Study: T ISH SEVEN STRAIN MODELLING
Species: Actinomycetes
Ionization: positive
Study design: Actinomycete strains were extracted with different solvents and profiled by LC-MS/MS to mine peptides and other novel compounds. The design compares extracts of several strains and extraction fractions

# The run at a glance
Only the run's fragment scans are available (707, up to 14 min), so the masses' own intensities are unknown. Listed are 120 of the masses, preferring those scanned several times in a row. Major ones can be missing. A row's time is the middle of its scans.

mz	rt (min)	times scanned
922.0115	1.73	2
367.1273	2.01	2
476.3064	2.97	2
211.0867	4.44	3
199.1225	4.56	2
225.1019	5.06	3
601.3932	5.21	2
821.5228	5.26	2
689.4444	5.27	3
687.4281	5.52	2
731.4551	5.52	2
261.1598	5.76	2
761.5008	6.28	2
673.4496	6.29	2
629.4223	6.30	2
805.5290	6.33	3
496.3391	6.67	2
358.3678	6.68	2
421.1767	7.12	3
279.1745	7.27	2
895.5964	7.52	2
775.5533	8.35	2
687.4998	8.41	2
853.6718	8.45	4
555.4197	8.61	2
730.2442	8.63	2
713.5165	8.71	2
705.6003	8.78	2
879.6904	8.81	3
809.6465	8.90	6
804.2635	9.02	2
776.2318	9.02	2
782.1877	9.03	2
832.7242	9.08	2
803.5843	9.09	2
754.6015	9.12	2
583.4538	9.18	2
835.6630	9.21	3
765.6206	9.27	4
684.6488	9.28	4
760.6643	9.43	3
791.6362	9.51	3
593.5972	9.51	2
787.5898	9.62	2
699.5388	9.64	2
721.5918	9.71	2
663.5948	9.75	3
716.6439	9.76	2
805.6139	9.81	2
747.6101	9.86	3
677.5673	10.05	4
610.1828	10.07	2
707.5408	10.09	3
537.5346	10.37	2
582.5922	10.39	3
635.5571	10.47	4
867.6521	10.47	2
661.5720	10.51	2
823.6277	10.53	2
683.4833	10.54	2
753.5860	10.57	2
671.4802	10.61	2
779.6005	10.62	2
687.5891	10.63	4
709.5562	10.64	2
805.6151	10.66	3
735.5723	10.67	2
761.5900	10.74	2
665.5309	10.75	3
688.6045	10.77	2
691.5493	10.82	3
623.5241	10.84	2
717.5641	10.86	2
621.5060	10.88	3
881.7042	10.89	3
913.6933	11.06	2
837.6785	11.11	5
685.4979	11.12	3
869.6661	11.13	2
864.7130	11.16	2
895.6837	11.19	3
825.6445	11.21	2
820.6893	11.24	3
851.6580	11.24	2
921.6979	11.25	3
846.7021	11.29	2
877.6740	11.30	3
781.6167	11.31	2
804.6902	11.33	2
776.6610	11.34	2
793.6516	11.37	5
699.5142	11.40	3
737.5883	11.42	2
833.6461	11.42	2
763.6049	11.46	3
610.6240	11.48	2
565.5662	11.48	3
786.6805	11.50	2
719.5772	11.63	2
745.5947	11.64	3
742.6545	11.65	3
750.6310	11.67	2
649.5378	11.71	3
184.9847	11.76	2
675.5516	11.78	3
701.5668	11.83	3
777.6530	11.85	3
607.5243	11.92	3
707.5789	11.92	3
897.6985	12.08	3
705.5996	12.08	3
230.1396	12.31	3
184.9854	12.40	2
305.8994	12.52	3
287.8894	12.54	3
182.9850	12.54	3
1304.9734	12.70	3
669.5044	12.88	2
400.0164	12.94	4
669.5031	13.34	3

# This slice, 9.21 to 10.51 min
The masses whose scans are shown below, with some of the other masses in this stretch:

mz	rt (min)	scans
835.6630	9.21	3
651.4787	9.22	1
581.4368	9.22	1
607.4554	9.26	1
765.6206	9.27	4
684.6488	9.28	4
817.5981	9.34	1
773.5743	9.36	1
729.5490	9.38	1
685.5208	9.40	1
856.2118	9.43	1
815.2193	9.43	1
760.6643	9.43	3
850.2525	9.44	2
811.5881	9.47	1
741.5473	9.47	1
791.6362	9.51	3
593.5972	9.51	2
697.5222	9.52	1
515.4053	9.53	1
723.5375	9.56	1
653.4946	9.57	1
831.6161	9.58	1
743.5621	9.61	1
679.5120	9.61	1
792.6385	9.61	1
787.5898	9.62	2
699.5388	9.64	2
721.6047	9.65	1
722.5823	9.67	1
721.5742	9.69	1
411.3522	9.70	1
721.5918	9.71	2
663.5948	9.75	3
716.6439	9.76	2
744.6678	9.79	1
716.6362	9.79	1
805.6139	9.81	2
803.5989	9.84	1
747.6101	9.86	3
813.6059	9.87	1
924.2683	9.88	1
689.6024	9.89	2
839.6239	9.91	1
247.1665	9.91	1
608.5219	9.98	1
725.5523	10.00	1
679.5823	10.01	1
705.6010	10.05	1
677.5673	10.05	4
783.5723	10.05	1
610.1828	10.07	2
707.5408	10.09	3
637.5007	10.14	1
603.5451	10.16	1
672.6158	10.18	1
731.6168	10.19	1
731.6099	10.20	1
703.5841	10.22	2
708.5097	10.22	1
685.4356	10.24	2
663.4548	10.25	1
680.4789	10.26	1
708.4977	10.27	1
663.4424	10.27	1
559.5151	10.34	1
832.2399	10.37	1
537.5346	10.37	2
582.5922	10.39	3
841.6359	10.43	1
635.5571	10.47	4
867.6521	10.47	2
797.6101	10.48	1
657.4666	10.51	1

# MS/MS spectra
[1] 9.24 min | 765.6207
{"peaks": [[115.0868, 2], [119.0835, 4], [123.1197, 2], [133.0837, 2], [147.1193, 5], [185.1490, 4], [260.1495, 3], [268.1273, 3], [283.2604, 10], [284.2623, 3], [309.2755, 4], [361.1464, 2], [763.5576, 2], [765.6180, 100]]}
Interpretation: By mass alone: 115.0868 C5H11N2O+. Formula: undetermined. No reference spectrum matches.

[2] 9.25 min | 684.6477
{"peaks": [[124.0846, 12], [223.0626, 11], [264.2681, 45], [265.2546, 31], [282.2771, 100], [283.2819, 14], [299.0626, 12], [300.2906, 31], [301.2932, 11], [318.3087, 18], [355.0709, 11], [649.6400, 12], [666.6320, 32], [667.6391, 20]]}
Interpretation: Tentative composition C42H86NO5+. A better scan would help confirm this. Estimated probability 0.77.

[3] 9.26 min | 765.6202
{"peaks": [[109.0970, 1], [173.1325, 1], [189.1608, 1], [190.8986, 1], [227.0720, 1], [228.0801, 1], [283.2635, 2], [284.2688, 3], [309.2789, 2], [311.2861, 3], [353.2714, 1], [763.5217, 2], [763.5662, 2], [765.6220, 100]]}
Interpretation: Tentative composition C44H86NaO8+. This ion alone may not settle the call.

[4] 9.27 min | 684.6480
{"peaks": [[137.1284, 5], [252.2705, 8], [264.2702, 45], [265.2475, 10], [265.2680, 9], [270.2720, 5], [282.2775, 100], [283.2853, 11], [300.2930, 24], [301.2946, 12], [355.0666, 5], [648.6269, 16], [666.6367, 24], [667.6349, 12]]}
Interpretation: Mass differences fit H2O to 666.6367, 2 H2O to 648.6269. Tentative composition C42H86NO5+. A better scan would help confirm this. Estimated probability 0.80.

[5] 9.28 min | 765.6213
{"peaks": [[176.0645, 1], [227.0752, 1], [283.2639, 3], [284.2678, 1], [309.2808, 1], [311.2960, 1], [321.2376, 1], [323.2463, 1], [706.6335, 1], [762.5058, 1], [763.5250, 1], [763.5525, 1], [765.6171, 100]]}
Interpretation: Tentatively CCCCCCCCCCCCCCCCCC(=O)OCCOCCOCCOCCOCCOC(=O)CCCCCCCCCCCCCCC or a related isomer (C44H86O8, [M+Na]+). This ion alone may not settle the call. Estimated probability 0.52.

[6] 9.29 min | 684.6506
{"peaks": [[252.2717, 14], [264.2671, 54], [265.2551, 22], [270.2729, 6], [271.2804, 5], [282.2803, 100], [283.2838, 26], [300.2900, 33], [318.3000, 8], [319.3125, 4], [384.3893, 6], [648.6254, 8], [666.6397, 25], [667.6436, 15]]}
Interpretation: Mass differences fit H2O to 666.6397. A weak lead: Cer 42:0;O4, C42H85NO5, [M+H]+. Estimated probability 0.52.

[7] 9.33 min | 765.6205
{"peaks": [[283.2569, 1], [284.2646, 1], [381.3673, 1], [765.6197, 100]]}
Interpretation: Tentative composition C44H86NaO8+. This ion alone may not settle the call.

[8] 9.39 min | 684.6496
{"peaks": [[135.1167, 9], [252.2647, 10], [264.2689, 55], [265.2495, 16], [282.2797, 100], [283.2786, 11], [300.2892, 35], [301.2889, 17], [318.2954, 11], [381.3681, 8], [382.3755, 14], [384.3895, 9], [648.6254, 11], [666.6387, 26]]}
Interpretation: Mass differences fit H2O to 666.6387, 2 H2O to 648.6254. A weak lead: Cer 42:0;O4, C42H85NO5, [M+H]+. Estimated probability 0.51.

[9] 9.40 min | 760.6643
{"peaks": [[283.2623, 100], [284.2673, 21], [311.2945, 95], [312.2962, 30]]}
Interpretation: Likely CCCCCCCCCCCCCCCCCC(=O)OCCOCCOCCOCCOCCOC(=O)CCCCCCCCCCCCCCC or a close isomer (C44H86O8, [M+NH4]+). Estimated probability 0.78. Class: Glycerolipids.

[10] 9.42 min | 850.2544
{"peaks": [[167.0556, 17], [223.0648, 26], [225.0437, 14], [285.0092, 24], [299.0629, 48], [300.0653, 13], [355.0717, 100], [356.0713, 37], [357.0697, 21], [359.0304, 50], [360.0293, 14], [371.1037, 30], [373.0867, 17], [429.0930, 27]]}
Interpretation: Likely siloxane background ion. Estimated probability 0.95.

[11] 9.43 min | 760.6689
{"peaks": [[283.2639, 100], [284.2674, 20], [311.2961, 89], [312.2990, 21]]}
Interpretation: Likely CCCCCCCCCCCCCCCCCC(=O)OCCOCCOCCOCCOCCOC(=O)CCCCCCCCCCCCCCC or a close isomer (C44H86O8, [M+NH4]+). Estimated probability 0.78.

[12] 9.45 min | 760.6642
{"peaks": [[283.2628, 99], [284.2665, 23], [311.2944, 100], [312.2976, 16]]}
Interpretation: Likely CCCCCCCCCCCCCCCCCC(=O)OCCOCCOCCOCCOCCOC(=O)CCCCCCCCCCCCCCC or a close isomer (C44H86O8, [M+NH4]+). Estimated probability 0.78. Class: Glycerolipids.

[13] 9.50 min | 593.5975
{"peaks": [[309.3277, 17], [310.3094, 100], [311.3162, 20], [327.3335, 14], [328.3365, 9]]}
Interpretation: Likely CCCCCCCCCCCCCCCCCC(=O)NCCNC(=O)CCCCCCCCCCCCCCCCC or a close isomer (C38H76N2O2, [M+H]+). Estimated probability 0.74. Class: Fatty Acyls.

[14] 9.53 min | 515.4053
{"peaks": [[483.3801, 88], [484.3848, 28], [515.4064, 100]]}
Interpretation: Mass differences fit CH4O to 483.3801. Ranked ion formulas (unconfirmed): C28H55N2O6+ 0.21. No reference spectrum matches.

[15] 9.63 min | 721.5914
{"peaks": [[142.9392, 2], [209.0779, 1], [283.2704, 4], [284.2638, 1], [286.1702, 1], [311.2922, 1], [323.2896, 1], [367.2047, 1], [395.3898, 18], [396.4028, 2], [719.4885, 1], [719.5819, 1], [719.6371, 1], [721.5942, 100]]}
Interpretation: Tentative composition C44H81O7+. A better scan would help confirm this. Estimated probability 0.71.
Ranked candidates for C44H80O7 [M+H]+: CCCCCCCCCCCCCCCCCCCCC1OC(=O)CC2(O)CC(=O)OC1(CCCCCCCCCCCCCCCC)OC2=O (0.10); CCCCCCCCCCCCCCCCC12OC(=O)CC(O)(CC(=O)OC1CCCCCCCCCCCCCCCCCC(C)C)C(=O)O2 (0.03); not listed (0.87)

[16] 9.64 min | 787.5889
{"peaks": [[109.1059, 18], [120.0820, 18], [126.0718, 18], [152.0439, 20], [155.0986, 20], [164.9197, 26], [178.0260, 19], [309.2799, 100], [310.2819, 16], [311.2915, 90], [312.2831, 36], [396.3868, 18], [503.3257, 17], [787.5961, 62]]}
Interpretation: Formula: undetermined. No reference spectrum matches.

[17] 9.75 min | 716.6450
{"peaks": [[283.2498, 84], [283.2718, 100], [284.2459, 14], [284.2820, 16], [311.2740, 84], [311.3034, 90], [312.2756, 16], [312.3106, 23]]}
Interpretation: Tentative composition C42H86NO7+. A better scan would help confirm this. Much of the strong signal is not assigned to this ion.

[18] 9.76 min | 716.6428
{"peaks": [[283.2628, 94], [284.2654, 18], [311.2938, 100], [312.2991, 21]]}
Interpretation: Likely CCCCCCCCCCCCCCCCCC(=O)OCCOCCOCCOCCOC(=O)CCCCCCCCCCCCCCC or a close isomer (C42H82O7, [M+NH4]+). Estimated probability 0.78. Class: Glycerolipids.

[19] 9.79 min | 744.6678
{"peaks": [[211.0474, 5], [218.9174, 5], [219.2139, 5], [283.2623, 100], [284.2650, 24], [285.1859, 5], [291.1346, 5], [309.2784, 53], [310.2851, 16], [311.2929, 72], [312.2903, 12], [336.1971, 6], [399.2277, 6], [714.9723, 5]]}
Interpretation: Tentative composition C44H90NO7+. Estimated probability 0.70.
Ranked candidates for C44H86O7 [M+NH4]+: CCCCCCCCCCCCCCCCCC(=O)OCCOCCOCCOCCOC(=O)CCCCCCCCCCCCCCCCC (0.39); CC(C)CCCCCCCCCCCCCCC(=O)OCCOCCOCCOCCOC(=O)CCCCCCCCCCCCCCC(C)C (0.10); CCCCCCCCC=CCCCCCCCCOCCOCCOCCOCCOCCOC(=O)CCCCCCCCCCCCCCC (in silico) (0.03); not listed (0.48)

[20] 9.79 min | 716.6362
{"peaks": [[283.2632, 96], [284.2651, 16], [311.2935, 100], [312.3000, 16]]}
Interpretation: Likely CCCCCCCCCCCCCCCCCC(=O)OCCOCCOCCOCCOC(=O)CCCCCCCCCCCCCCC or a close isomer (C42H82O7, [M+NH4]+). Estimated probability 0.79. Class: Glycerolipids.

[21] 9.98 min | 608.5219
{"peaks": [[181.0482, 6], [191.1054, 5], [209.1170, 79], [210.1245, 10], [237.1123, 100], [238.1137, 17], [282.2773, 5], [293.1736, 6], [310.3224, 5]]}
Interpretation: Tentative composition C37H70NO5+. Estimated probability 0.59.

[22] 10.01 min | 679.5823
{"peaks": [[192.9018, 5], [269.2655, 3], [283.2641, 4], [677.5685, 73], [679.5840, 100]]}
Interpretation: Tentative composition C42H79O6+. A better scan would help confirm this.

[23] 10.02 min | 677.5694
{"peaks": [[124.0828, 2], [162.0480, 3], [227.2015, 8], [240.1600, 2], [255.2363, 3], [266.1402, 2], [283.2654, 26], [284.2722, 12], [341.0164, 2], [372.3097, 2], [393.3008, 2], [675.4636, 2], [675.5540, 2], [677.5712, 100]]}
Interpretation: Tentative composition C42H77O6+.

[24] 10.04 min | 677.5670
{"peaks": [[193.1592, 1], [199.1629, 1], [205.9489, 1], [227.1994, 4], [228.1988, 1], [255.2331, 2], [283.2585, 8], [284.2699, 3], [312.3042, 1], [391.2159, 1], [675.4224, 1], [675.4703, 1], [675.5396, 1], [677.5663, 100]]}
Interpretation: Tentative composition C42H77O6+. A better scan would help confirm this.

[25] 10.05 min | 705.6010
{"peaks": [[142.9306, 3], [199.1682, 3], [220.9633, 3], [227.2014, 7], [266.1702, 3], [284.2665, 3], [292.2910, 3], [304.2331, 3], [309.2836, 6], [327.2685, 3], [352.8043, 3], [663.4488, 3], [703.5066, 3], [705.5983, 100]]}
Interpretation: Tentative composition C42H82NaO6+. This ion alone may not settle the call.

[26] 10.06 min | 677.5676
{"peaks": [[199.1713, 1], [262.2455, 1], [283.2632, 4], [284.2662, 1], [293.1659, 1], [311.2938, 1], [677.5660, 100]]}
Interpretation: Tentative composition C42H77O6+. A better scan would help confirm this. Estimated probability 0.79.

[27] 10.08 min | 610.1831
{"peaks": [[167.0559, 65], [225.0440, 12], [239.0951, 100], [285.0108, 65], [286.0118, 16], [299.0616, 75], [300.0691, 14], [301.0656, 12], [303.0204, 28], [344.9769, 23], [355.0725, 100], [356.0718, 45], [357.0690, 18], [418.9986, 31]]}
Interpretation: Likely siloxane background ion. A better scan would help confirm this. Estimated probability 0.93.

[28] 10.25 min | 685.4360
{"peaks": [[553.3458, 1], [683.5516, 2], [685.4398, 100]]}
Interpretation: The ion is C42H63NaO4P+. This ion alone may not settle the call.

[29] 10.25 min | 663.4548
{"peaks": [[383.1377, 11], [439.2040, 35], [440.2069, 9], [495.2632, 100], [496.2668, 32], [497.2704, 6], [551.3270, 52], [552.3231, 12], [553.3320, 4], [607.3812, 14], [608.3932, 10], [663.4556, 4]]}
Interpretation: Likely Tris(2,4-di-tert-butylphenyl)phosphate, CC(C)(C)c1ccc(OP(=O)(Oc2ccc(C(C)(C)C)cc2C(C)(C)C)Oc2ccc(C(C)(C)C)cc2C(C)(C)C)c(C(C)(C)C)c1 (C42H63O4P, [M+H]+). Estimated probability 0.84. Class: Organic phosphoric acids and derivatives.
Ranked candidates for C42H63O4P [M+H]+: Tris(2,4-di-tert-butylphenyl)phosphate, CC(C)(C)c1ccc(OP(=O)(Oc2ccc(C(C)(C)C)cc2C(C)(C)C)Oc2ccc(C(C)(C)C)cc2C(C)(C)C)c(C(C)(C)C)c1 (0.84); not listed (0.16)

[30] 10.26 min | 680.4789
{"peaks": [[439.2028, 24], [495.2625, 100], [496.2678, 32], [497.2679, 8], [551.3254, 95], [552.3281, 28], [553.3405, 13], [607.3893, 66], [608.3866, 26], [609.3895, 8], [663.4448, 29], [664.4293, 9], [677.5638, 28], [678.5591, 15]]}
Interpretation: Elutes with scan 29, and together they fit one molecule, C42H63O4P, as [M+H]+ there and [M+NH4]+ here. The ion is then C42H67NO4P+.

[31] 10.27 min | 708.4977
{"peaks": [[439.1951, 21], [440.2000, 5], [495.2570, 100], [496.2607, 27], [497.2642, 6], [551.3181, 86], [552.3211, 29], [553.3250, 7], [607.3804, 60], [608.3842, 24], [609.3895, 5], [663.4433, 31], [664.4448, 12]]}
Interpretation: Ranked ion formulas (unconfirmed): C38H71NNaO9+ 0.11. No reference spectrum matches.

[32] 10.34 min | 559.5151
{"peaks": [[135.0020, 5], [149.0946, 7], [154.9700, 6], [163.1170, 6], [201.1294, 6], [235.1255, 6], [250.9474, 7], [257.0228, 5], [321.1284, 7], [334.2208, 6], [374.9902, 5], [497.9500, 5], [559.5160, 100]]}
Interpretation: The ion is C34H68N2NaO2+. This ion alone may not settle the call.

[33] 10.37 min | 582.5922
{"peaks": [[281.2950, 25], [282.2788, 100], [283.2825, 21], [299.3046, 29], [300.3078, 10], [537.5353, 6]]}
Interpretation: Likely N-[2-(hexadecanoylamino)ethyl]octadecanamide, CCCCCCCCCCCCCCCCCC(=O)NCCNC(=O)CCCCCCCCCCCCCCC or a close isomer (C36H72N2O2, [M+NH4]+). Estimated probability 0.71.

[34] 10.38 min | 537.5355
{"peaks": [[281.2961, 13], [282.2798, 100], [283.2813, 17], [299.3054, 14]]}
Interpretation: Tentatively N-[2-(hexadecanoylamino)ethyl]hexadecanamide, CCCCCCCCCCCCCCCC(=O)NCCNC(=O)CCCCCCCCCCCCCCC or a related isomer (C34H68N2O2, [M+H]+). Estimated probability 0.68. Class: Fatty Acyls.

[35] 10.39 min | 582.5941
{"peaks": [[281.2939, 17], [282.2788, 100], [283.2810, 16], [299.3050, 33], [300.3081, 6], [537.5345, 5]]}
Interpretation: Likely N-[2-(hexadecanoylamino)ethyl]octadecanamide, CCCCCCCCCCCCCCCCCC(=O)NCCNC(=O)CCCCCCCCCCCCCCC or a close isomer (C36H72N2O2, [M+NH4]+). Estimated probability 0.71.

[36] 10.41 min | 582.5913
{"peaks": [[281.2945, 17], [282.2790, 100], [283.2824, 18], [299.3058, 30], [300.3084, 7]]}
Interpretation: Likely N-[2-(hexadecanoylamino)ethyl]octadecanamide, CCCCCCCCCCCCCCCCCC(=O)NCCNC(=O)CCCCCCCCCCCCCCC or a close isomer (C36H72N2O2, [M+NH4]+). Estimated probability 0.71.

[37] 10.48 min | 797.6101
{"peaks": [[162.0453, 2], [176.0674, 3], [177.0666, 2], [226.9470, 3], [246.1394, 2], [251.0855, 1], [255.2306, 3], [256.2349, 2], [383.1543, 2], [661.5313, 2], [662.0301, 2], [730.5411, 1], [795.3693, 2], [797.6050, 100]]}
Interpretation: Tentative composition C44H86NaO10+. This ion alone may not settle the call.

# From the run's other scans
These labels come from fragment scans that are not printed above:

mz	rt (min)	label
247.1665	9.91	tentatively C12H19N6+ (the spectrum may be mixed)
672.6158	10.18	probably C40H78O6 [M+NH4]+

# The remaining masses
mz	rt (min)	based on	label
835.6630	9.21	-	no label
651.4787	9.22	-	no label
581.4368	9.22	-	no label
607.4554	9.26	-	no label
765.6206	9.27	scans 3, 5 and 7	tentatively CCCCCCCCCCCCCCCCCC(=O)OCCOCCOCCOCCOCCOC(=O)CCCCCCCCCCCCCCC or an isomer, C44H86O8 [M+Na]+, usually a lab contaminant
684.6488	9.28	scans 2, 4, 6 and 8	tentatively Cer 42:0;O4, C42H85NO5 [M+H]+
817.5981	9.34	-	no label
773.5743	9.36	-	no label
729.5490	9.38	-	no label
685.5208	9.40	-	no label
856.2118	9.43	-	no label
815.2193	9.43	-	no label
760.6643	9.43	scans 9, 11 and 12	likely CCCCCCCCCCCCCCCCCC(=O)OCCOCCOCCOCCOCCOC(=O)CCCCCCCCCCCCCCC or an isomer, C44H86O8 [M+NH4]+, usually a lab contaminant
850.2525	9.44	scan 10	probably a siloxane background ion
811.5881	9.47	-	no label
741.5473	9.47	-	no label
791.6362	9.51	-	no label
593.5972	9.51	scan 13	likely CCCCCCCCCCCCCCCCCC(=O)NCCNC(=O)CCCCCCCCCCCCCCCCC or an isomer, C38H76N2O2 [M+H]+, usually a lab contaminant
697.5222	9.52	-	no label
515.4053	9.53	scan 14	no label
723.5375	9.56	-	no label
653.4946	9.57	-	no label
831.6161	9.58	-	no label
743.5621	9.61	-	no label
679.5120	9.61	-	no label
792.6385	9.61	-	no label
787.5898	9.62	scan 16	no label
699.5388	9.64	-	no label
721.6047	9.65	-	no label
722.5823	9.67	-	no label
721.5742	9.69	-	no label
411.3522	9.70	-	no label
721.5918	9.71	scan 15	tentatively C44H81O7+
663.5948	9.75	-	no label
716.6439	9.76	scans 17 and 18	likely CCCCCCCCCCCCCCCCCC(=O)OCCOCCOCCOCCOC(=O)CCCCCCCCCCCCCCC or an isomer, C42H82O7 [M+NH4]+, usually a lab contaminant
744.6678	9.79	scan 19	tentatively C44H90NO7+
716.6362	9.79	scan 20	likely CCCCCCCCCCCCCCCCCC(=O)OCCOCCOCCOCCOC(=O)CCCCCCCCCCCCCCC or an isomer, C42H82O7 [M+NH4]+, usually a lab contaminant
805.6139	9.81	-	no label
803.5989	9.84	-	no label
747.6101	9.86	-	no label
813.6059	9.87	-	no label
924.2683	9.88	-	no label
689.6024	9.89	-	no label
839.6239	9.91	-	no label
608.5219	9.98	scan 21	tentatively C37H70NO5+
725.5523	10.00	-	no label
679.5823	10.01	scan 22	tentatively C42H79O6+
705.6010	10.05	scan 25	tentatively C42H82NaO6+
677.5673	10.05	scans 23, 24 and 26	tentatively C42H77O6+
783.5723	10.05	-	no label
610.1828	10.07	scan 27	probably a siloxane background ion
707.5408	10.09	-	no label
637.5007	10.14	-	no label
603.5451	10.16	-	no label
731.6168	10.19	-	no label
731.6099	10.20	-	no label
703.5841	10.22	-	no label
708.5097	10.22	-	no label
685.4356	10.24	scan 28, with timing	probably [M+Na]+ of the molecule that gives 663.4548 (likely Tris(2,4-di-tert-butylphenyl)phosphate), usually a lab contaminant
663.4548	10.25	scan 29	likely Tris(2,4-di-tert-butylphenyl)phosphate, C42H63O4P [M+H]+, usually a lab contaminant
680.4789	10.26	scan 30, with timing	probably [M+NH4]+ of the molecule that gives 663.4548 (likely Tris(2,4-di-tert-butylphenyl)phosphate), usually a lab contaminant
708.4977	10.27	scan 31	no label
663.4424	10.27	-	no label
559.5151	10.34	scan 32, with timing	probably [M+Na]+ of the molecule that gives 537.5346 (tentatively N-[2-(hexadecanoylamino)ethyl]hexadecanamide or an isomer), usually a lab contaminant
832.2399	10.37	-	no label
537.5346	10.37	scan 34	tentatively N-[2-(hexadecanoylamino)ethyl]hexadecanamide or an isomer, C34H68N2O2 [M+H]+, usually a lab contaminant
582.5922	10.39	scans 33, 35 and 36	likely N-[2-(hexadecanoylamino)ethyl]octadecanamide or an isomer, C36H72N2O2 [M+NH4]+, usually a lab contaminant
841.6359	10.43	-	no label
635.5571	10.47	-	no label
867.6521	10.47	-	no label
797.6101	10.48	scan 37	tentatively C44H86NaO10+
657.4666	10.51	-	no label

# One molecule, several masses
- At 10.25 min, 3 masses probably come from one molecule, likely Tris(2,4-di-tert-butylphenyl)phosphate (C42H63O4P), usually a lab contaminant: 663.4548 [M+H]+, 685.4356 [M+Na]+ and 680.4789 [M+NH4]+.
- At 10.37 min, 2 masses probably come from one molecule, tentatively N-[2-(hexadecanoylamino)ethyl]hexadecanamide or an isomer (C34H68N2O2), usually a lab contaminant: 537.5346 [M+H]+ and 559.5151 [M+Na]+.